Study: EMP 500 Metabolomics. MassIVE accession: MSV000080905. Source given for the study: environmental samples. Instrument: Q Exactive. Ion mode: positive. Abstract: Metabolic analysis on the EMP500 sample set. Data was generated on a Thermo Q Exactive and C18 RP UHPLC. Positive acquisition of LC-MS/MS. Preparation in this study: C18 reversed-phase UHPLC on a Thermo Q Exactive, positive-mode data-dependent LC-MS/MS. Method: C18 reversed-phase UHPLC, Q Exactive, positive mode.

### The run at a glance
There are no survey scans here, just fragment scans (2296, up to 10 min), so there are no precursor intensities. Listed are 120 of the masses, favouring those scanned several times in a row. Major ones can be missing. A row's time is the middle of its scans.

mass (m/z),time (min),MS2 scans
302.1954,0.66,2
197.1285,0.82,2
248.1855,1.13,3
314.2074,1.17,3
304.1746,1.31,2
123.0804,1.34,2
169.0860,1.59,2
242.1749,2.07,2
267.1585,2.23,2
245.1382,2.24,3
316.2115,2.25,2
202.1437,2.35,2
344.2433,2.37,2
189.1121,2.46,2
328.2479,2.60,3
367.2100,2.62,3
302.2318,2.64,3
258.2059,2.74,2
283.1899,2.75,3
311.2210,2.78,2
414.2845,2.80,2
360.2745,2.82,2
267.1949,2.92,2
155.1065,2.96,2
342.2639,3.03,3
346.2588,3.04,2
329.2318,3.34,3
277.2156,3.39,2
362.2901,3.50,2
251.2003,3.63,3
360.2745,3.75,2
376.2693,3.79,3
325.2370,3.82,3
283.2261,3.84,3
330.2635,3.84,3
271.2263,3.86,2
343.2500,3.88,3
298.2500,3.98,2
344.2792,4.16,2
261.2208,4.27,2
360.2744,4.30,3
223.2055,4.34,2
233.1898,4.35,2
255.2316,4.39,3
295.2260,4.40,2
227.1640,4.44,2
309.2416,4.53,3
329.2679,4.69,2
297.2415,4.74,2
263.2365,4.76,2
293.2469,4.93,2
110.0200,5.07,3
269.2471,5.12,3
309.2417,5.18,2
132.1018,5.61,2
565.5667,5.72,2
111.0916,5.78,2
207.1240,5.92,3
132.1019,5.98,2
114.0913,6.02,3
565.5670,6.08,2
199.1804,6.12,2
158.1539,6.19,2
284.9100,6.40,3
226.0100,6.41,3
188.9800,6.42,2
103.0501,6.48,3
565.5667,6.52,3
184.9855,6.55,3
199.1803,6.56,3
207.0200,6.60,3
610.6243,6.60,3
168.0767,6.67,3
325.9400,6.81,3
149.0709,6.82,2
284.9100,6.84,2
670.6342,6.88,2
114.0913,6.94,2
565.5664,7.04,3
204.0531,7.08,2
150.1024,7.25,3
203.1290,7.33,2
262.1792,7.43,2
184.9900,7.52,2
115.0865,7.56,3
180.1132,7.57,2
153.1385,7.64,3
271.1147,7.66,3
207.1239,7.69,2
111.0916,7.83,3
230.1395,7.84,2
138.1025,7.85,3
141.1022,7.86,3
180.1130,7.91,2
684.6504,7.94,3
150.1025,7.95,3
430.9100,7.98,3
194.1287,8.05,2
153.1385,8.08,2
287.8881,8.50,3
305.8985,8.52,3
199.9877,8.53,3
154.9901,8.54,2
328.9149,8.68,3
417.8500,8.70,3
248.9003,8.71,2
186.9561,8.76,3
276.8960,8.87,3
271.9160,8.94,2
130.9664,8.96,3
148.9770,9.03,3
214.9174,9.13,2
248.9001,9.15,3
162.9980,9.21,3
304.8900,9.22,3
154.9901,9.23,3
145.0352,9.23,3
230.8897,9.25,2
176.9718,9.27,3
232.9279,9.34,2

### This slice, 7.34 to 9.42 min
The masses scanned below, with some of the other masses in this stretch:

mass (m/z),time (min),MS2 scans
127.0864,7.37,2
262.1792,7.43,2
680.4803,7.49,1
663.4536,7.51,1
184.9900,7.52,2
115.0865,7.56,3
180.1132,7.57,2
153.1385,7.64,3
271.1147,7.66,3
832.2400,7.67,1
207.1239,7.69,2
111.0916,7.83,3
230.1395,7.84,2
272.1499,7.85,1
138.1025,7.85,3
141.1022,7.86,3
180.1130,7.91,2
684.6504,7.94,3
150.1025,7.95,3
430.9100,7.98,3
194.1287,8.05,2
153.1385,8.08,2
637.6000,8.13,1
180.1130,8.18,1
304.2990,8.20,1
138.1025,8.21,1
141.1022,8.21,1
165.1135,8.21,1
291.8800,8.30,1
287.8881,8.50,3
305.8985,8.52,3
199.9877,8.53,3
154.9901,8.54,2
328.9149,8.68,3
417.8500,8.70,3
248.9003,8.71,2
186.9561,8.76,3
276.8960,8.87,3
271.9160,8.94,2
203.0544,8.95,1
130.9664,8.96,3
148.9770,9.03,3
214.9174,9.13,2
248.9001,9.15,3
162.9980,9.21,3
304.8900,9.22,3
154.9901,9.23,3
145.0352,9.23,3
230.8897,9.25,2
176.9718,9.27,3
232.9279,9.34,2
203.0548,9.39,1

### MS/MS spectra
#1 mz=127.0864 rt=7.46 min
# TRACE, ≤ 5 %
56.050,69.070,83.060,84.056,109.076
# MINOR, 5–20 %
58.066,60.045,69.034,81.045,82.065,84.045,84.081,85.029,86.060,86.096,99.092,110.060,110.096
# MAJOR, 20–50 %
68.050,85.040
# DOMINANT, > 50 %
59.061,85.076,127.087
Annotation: Composition C6H11N2O+; not identified further. Confidence 1.00.
Annotated peaks: 127.087 = C6H11N2O+ precursor | 110.060 = C6H8NO+ (loss of NH3) | 99.092 = C5H11N2+ (loss of CO) | 86.060 = C4H8NO+ (loss of C2H3N) | 85.076 = C4H9N2+ (loss of C2H2O) | 85.040 = C3H5N2O+ (loss of C3H6) | 84.081 = C5H10N+ (loss of HNCO) | 84.045 = C4H6NO+ (loss of C2H5N) | 82.065 = C5H8N+ (loss of CH3NO) | 81.045 = C4H5N2+ (loss of C2H6O) | 69.034 = C4H5O+ (loss of C2H6N2) | 68.050 = C4H6N+ (loss of C2H5NO) | 60.045 = C2H6NO+ (loss of C4H5N) | 59.061 = C2H7N2+ (loss of C4H4O) | 58.066 = C3H8N+ (loss of C3H3NO)

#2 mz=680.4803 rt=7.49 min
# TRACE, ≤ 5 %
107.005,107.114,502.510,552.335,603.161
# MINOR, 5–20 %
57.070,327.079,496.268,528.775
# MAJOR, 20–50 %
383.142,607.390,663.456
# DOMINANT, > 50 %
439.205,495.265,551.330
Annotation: [M+NH4]+ of C42H63O4P, probably Tris(2,4-di-tert-butylphenyl)phosphate, CC(C)(C)c1ccc(OP(=O)(Oc2ccc(C(C)(C)C)cc2C(C)(C)C)Oc2ccc(C(C)(C)C)cc2C(C)(C)C)c(C(C)(C)C)c1. Confidence 0.85. Likely class: Organic phosphoric acids and derivatives.
Annotated peaks: 663.456 = C42H64O4P+ (loss of NH3) | 607.390 = C38H56O4P+ (loss of C4H11N) | 551.330 = C34H48O4P+ | 495.265 = C30H40O4P+ | 439.205 = C26H32O4P+ | 383.142 = C22H24O4P+ | 57.070 = C4H9+
Candidates for C42H63O4P [M+NH4]+, with the chance of each: 0.85 Tris(2,4-di-tert-butylphenyl)phosphate, CC(C)(C)c1ccc(OP(=O)(Oc2ccc(C(C)(C)C)cc2C(C)(C)C)Oc2ccc(C(C)(C)C)cc2C(C)(C)C)c(C(C)(C)C)c1 | 0.15 other

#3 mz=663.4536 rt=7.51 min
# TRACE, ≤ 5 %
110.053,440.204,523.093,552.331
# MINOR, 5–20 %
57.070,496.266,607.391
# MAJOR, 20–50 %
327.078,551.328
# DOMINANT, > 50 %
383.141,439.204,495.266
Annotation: Comes out with scan 2, and together they fit one molecule, C42H63O4P, as [M+NH4]+ there and [M+H]+ here. That would make the ion C42H64O4P+.
Annotated peaks: 607.391 = C38H56O4P+ (loss of C4H8) | 551.328 = C34H48O4P+ | 495.266 = C30H40O4P+ | 439.204 = C26H32O4P+ | 383.141 = C22H24O4P+ | 327.078 = C18H16O4P+ | 57.070 = C4H9+

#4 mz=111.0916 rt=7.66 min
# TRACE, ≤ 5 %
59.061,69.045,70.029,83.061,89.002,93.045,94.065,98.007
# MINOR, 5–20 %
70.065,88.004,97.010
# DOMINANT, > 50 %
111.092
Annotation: Composition C6H11N2+; not identified further. Confidence 1.00.
Annotated peaks: 111.092 = C6H11N2+ precursor | 94.065 = C6H8N+ (loss of NH3) | 83.061 = C4H7N2+ (loss of C2H4) | 70.065 = C4H8N+ (loss of C2H3N) | 69.045 = C3H5N2+ (loss of C3H6) | 59.061 = C2H7N2+ (loss of C4H4)

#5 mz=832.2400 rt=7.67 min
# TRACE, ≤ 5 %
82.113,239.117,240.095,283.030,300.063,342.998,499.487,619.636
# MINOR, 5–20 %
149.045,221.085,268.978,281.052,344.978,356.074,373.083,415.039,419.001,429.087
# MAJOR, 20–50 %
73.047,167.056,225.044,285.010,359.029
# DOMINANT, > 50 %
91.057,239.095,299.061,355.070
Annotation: Likely siloxane background ion. Confidence 0.95.

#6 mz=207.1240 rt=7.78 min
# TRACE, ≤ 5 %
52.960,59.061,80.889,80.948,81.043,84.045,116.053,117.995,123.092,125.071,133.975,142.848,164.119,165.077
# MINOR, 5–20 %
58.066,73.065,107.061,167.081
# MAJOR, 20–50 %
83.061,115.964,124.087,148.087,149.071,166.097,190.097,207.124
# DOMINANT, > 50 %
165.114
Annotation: Composition C10H15N4O+; not identified further. Confidence 0.95.
Annotated peaks: 207.124 = C10H15N4O+ precursor | 190.097 = C10H12N3O+ (loss of NH3) | 166.097 = C8H12N3O+ (loss of C2H3N) | 165.114 = C8H13N4+ (loss of C2H2O) | 164.119 = C9H14N3+ (loss of HNCO) | 149.071 = C8H9N2O+ (loss of C2H6N2) | 148.087 = C8H10N3+ (loss of C2H5NO) | 125.071 = C6H9N2O+ (loss of C4H6N2) | 124.087 = C6H10N3+ (loss of C4H5NO) | 123.092 = C7H11N2+ (loss of C3H4N2O) | 107.061 = C6H7N2+ | 83.061 = C4H7N2+ | 73.065 = C4H9O+ | 58.066 = C3H8N+

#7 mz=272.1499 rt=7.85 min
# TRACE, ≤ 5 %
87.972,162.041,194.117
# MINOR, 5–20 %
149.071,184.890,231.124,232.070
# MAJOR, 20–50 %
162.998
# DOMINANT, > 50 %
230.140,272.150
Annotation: Composition C14H18N5O+; not identified further. Another ion of the same compound would help confirm this. Confidence 0.92.
Annotated peaks: 272.150 = C14H18N5O+ precursor | 231.124 = C12H15N4O+ (loss of C2H3N) | 230.140 = C12H16N5+ (loss of C2H2O) | 162.041 = C6H4N5O+ | 149.071 = C8H9N2O+

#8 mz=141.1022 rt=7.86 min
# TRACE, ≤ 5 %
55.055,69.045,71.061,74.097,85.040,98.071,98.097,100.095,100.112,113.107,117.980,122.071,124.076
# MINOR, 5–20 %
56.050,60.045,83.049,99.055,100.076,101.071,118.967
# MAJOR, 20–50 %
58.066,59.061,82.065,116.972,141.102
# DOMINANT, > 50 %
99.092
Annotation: Composition C7H13N2O+; not identified further. Confidence 1.00.
Annotated peaks: 141.102 = C7H13N2O+ precursor | 101.071 = C4H9N2O+ (loss of C3H4) | 100.076 = C5H10NO+ (loss of C2H3N) | 99.092 = C5H11N2+ (loss of C2H2O) | 99.055 = C4H7N2O+ (loss of C3H6) | 98.097 = C6H12N+ (loss of HNCO) | 85.040 = C3H5N2O+ (loss of C4H8) | 83.049 = C5H7O+ (loss of C2H6N2) | 82.065 = C5H8N+ (loss of C2H5NO) | 74.097 = C4H12N+ (loss of C3HNO) | 60.045 = C2H6NO+ (loss of C5H7N) | 59.061 = C2H7N2+ (loss of C5H6O) | 58.066 = C3H8N+ (loss of C4H5NO) | 56.050 = C3H6N+ (loss of C4H7NO)

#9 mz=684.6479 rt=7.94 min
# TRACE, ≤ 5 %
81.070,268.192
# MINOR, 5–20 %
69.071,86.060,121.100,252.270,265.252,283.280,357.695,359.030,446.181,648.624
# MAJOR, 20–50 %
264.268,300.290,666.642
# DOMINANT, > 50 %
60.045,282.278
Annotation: Composition C42H86NO5+; not identified further. Confidence 1.00. Likely class: Sphingolipids.
Annotated peaks: 666.642 = C42H84NO4+ (loss of H2O) | 300.290 = C18H38NO2+ | 282.278 = C18H36NO+ | 265.252 = C18H33O+ | 264.268 = C18H34N+ | 252.270 = C17H34N+ | 86.060 = C4H8NO+ | 81.070 = C6H9+ | 69.071 = C5H9+ | 60.045 = C2H6NO+

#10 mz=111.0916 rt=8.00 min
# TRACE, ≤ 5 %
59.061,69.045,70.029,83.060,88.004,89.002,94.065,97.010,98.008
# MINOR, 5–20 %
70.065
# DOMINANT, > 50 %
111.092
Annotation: Composition C6H11N2+; not identified further. Confidence 1.00.
Annotated peaks: 111.092 = C6H11N2+ precursor | 83.060 = C4H7N2+ (loss of C2H4) | 70.065 = C4H8N+ (loss of C2H3N) | 69.045 = C3H5N2+ (loss of C3H6)

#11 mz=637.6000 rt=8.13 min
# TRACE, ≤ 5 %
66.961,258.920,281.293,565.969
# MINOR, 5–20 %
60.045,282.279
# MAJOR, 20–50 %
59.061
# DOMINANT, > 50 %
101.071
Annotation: Fragments with one fitting formula: 101.071 C4H9N2O+, 60.045 C2H6NO+, 59.061 C2H7N2+. Tentative formulas, best first: C43H77N2O+, score 0.28. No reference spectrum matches.

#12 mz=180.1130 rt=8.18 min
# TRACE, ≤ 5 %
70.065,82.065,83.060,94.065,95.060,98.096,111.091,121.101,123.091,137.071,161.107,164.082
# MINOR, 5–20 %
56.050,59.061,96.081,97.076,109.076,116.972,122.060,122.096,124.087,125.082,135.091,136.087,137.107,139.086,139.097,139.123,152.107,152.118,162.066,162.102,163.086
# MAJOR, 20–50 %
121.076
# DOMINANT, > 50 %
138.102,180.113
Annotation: Composition C9H14N3O+; not identified further. Confidence 0.99.
Annotated peaks: 180.113 = C9H14N3O+ precursor | 164.082 = C8H10N3O+ (loss of CH4) | 163.086 = C9H11N2O+ (loss of NH3) | 162.102 = C9H12N3+ (loss of H2O) | 152.118 = C8H14N3+ (loss of CO) | 139.086 = C7H11N2O+ (loss of C2H3N) | 138.102 = C7H12N3+ (loss of C2H2O) | 137.107 = C8H13N2+ (loss of HNCO) | 137.071 = C7H9N2O+ (loss of C2H5N) | 136.087 = C7H10N3+ (loss of C2H4O) | 135.091 = C8H11N2+ (loss of CH3NO) | 124.087 = C6H10N3+ (loss of C3H4O) | 123.091 = C7H11N2+ (loss of C2H3NO) | 122.096 = C8H12N+ (loss of CH2N2O) | 122.060 = C7H8NO+ (loss of C2H6N2) | 121.076 = C7H9N2+ (loss of C2H5NO) | 111.091 = C6H11N2+ (loss of C3H3NO) | 109.076 = C6H9N2+ (loss of C3H5NO) | 98.096 = C6H12N+ (loss of C3H2N2O) | 97.076 = C5H9N2+ (loss of C4H5NO) | 96.081 = C6H10N+ (loss of C3H4N2O) | 95.060 = C5H7N2+ (loss of C4H7NO) | 94.065 = C6H8N+ (loss of C3H6N2O) | 83.060 = C4H7N2+ (loss of C5H7NO) | 82.065 = C5H8N+ (loss of C4H6N2O) | 70.065 = C4H8N+ | 59.061 = C2H7N2+ | 56.050 = C3H6N+

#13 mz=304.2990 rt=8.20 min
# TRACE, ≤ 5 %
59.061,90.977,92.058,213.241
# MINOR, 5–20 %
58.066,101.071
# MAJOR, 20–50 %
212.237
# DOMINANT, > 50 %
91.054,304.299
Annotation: Benzododecinium, CCCCCCCCCCCC[N+](C)(C)Cc1ccccc1 or a close isomer (C21H38N, [M]+). Confidence 0.97. Likely class: Benzene and substituted derivatives.
Annotated peaks: 304.299 = C21H38N+ precursor | 212.237 = C14H30N+ (loss of C7H8) | 91.054 = C7H7+ | 58.066 = C3H8N+
Candidates for C21H38N [M]+, with the chance of each: 0.49 Benzododecinium, CCCCCCCCCCCC[N+](C)(C)Cc1ccccc1 | 0.51 other

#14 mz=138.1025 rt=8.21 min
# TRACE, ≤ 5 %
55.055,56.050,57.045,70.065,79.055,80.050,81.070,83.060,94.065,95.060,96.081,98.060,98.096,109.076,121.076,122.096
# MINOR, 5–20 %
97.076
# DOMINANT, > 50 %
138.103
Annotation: Composition C7H12N3+; not identified further. Confidence 1.00.
Annotated peaks: 138.103 = C7H12N3+ precursor | 121.076 = C7H9N2+ (loss of NH3) | 109.076 = C6H9N2+ (loss of CH3N) | 98.096 = C6H12N+ (loss of CN2) | 97.076 = C5H9N2+ (loss of C2H3N) | 96.081 = C6H10N+ (loss of CH2N2) | 95.060 = C5H7N2+ (loss of C2H5N) | 94.065 = C6H8N+ (loss of CH4N2) | 83.060 = C4H7N2+ (loss of C3H5N) | 81.070 = C6H9+ (loss of CH3N3) | 80.050 = C5H6N+ (loss of C2H6N2) | 79.055 = C6H7+ (loss of CH5N3) | 70.065 = C4H8N+ (loss of C3H4N2) | 57.045 = C2H5N2+ (loss of C5H7N) | 56.050 = C3H6N+ (loss of C4H6N2) | 55.055 = C4H7+ (loss of C3H5N3)

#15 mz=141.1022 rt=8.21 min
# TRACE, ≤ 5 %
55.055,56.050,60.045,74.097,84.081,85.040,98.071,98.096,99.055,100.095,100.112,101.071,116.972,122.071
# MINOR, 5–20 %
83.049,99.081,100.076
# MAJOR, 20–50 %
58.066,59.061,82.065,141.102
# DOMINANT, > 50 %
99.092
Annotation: Composition C7H13N2O+; not identified further. Confidence 1.00.
Annotated peaks: 141.102 = C7H13N2O+ precursor | 100.076 = C5H10NO+ (loss of C2H3N) | 99.092 = C5H11N2+ (loss of C2H2O) | 99.081 = C6H11O+ (loss of CH2N2) | 98.096 = C6H12N+ (loss of HNCO) | 83.049 = C5H7O+ (loss of C2H6N2) | 82.065 = C5H8N+ (loss of C2H5NO) | 59.061 = C2H7N2+ (loss of C5H6O) | 58.066 = C3H8N+ (loss of C4H5NO)

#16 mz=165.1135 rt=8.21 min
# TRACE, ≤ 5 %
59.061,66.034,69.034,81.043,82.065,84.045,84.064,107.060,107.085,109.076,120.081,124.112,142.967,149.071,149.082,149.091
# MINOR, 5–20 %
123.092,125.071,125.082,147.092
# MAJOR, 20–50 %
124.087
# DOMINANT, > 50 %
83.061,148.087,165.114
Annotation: Composition C8H13N4+; not identified further. Confidence 1.00.
Annotated peaks: 165.114 = C8H13N4+ precursor | 149.082 = C7H9N4+ (loss of CH4) | 148.087 = C8H10N3+ (loss of NH3) | 125.082 = C5H9N4+ (loss of C3H4) | 124.087 = C6H10N3+ (loss of C2H3N) | 123.092 = C7H11N2+ (loss of CH2N2) | 107.060 = C6H7N2+ (loss of C2H6N2) | 83.061 = C4H7N2+ (loss of C4H6N2) | 66.034 = C4H4N+ (loss of C4H9N3) | 59.061 = C2H7N2+

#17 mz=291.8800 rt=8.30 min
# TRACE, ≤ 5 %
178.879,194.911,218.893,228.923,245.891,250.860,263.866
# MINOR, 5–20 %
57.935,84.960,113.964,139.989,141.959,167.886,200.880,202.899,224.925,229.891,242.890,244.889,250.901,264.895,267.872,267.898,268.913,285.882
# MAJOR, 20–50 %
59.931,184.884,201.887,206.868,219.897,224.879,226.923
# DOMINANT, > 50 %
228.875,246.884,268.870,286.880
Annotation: Likely inorganic or metal-containing ion. Confidence 0.80.

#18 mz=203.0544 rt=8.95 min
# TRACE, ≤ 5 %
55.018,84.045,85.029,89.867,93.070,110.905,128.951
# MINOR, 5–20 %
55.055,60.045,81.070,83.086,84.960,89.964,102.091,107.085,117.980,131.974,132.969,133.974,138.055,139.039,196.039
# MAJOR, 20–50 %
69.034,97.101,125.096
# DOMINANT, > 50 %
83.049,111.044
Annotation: Composition C8H11O6+; not identified further. Confidence 0.98.
Annotated peaks: 139.039 = C7H7O3+ (loss of CH2O2 + H2O) | 111.044 = C6H7O2+ (loss of C2H4O4) | 85.029 = C4H5O2+ | 83.049 = C5H7O+ | 81.070 = C6H9+ | 69.034 = C4H5O+ | 55.055 = C4H7+ | 55.018 = C3H3O+
Candidates for C8H10O6 [M+H]+, with the chance of each: 0.08 diformyl hexanedioate, O=COC(=O)CCCCC(=O)OC=O | 0.04 O=COC1COC2C(OC=O)COC12 (in silico) | 0.88 other

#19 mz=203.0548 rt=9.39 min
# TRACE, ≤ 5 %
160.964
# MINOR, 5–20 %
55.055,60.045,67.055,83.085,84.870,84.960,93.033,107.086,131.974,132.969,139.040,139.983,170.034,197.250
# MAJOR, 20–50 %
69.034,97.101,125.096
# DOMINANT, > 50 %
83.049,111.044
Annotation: Composition C8H11O6+; not identified further. Confidence 0.98.
Annotated peaks: 139.040 = C7H7O3+ (loss of CH2O2 + H2O) | 111.044 = C6H7O2+ (loss of C2H4O4) | 93.033 = C6H5O+ | 83.049 = C5H7O+ | 69.034 = C4H5O+ | 67.055 = C5H7+ | 55.055 = C4H7+
Candidates for C8H10O6 [M+H]+, with the chance of each: 0.08 diformyl hexanedioate, O=COC(=O)CCCCC(=O)OC=O | 0.04 O=COC1COC2C(OC=O)COC12 (in silico) | 0.88 other

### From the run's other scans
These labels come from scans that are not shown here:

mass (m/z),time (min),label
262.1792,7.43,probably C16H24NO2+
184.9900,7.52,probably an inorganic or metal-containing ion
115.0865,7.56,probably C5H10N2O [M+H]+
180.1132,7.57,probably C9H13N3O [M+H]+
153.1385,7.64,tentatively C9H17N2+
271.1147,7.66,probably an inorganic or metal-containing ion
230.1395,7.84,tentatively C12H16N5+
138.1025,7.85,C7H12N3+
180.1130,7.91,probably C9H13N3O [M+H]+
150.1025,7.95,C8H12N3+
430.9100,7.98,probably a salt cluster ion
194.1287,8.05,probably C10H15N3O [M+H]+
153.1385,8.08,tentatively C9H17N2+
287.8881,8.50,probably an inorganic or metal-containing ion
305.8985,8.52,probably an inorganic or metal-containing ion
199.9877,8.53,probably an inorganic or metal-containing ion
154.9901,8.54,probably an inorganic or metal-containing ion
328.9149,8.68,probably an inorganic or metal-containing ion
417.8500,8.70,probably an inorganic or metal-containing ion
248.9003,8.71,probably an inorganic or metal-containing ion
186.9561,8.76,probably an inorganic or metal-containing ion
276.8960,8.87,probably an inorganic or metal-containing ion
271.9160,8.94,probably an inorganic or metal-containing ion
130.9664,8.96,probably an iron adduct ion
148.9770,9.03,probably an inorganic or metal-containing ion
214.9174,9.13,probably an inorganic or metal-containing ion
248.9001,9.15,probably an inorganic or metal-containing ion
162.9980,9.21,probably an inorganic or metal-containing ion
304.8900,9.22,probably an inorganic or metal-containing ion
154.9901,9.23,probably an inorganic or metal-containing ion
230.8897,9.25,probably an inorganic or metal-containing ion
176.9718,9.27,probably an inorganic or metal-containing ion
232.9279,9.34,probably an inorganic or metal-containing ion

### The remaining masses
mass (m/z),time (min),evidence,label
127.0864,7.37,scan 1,C6H11N2O+
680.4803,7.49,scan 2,"likely Tris(2,4-di-tert-butylphenyl)phosphate, C42H63O4P [M+NH4]+, usually a lab contaminant"
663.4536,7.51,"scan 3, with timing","probably [M+H]+ of the molecule that gives 680.4803 (likely Tris(2,4-di-tert-butylphenyl)phosphate), usually a lab contaminant"
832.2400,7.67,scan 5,probably a siloxane background ion
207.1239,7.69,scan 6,C10H15N4O+
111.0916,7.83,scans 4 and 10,C6H11N2+
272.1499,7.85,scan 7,probably C14H18N5O+
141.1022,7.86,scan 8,C7H13N2O+
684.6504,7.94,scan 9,C42H86NO5+
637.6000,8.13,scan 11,not assigned
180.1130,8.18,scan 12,C9H14N3O+
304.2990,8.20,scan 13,"Benzododecinium or an isomer, C21H38N [M]+, usually a lab contaminant"
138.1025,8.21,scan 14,C7H12N3+
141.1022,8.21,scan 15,C7H13N2O+
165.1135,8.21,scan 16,C8H13N4+
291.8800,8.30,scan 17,probably an inorganic or metal-containing ion
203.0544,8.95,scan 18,C8H11O6+
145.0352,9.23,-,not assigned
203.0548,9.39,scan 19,C8H11O6+

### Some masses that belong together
- At 7.49 min, 2 masses probably come from one molecule, likely Tris(2,4-di-tert-butylphenyl)phosphate (C42H63O4P), usually a lab contaminant: 680.4803 [M+NH4]+ and 663.4536 [M+H]+.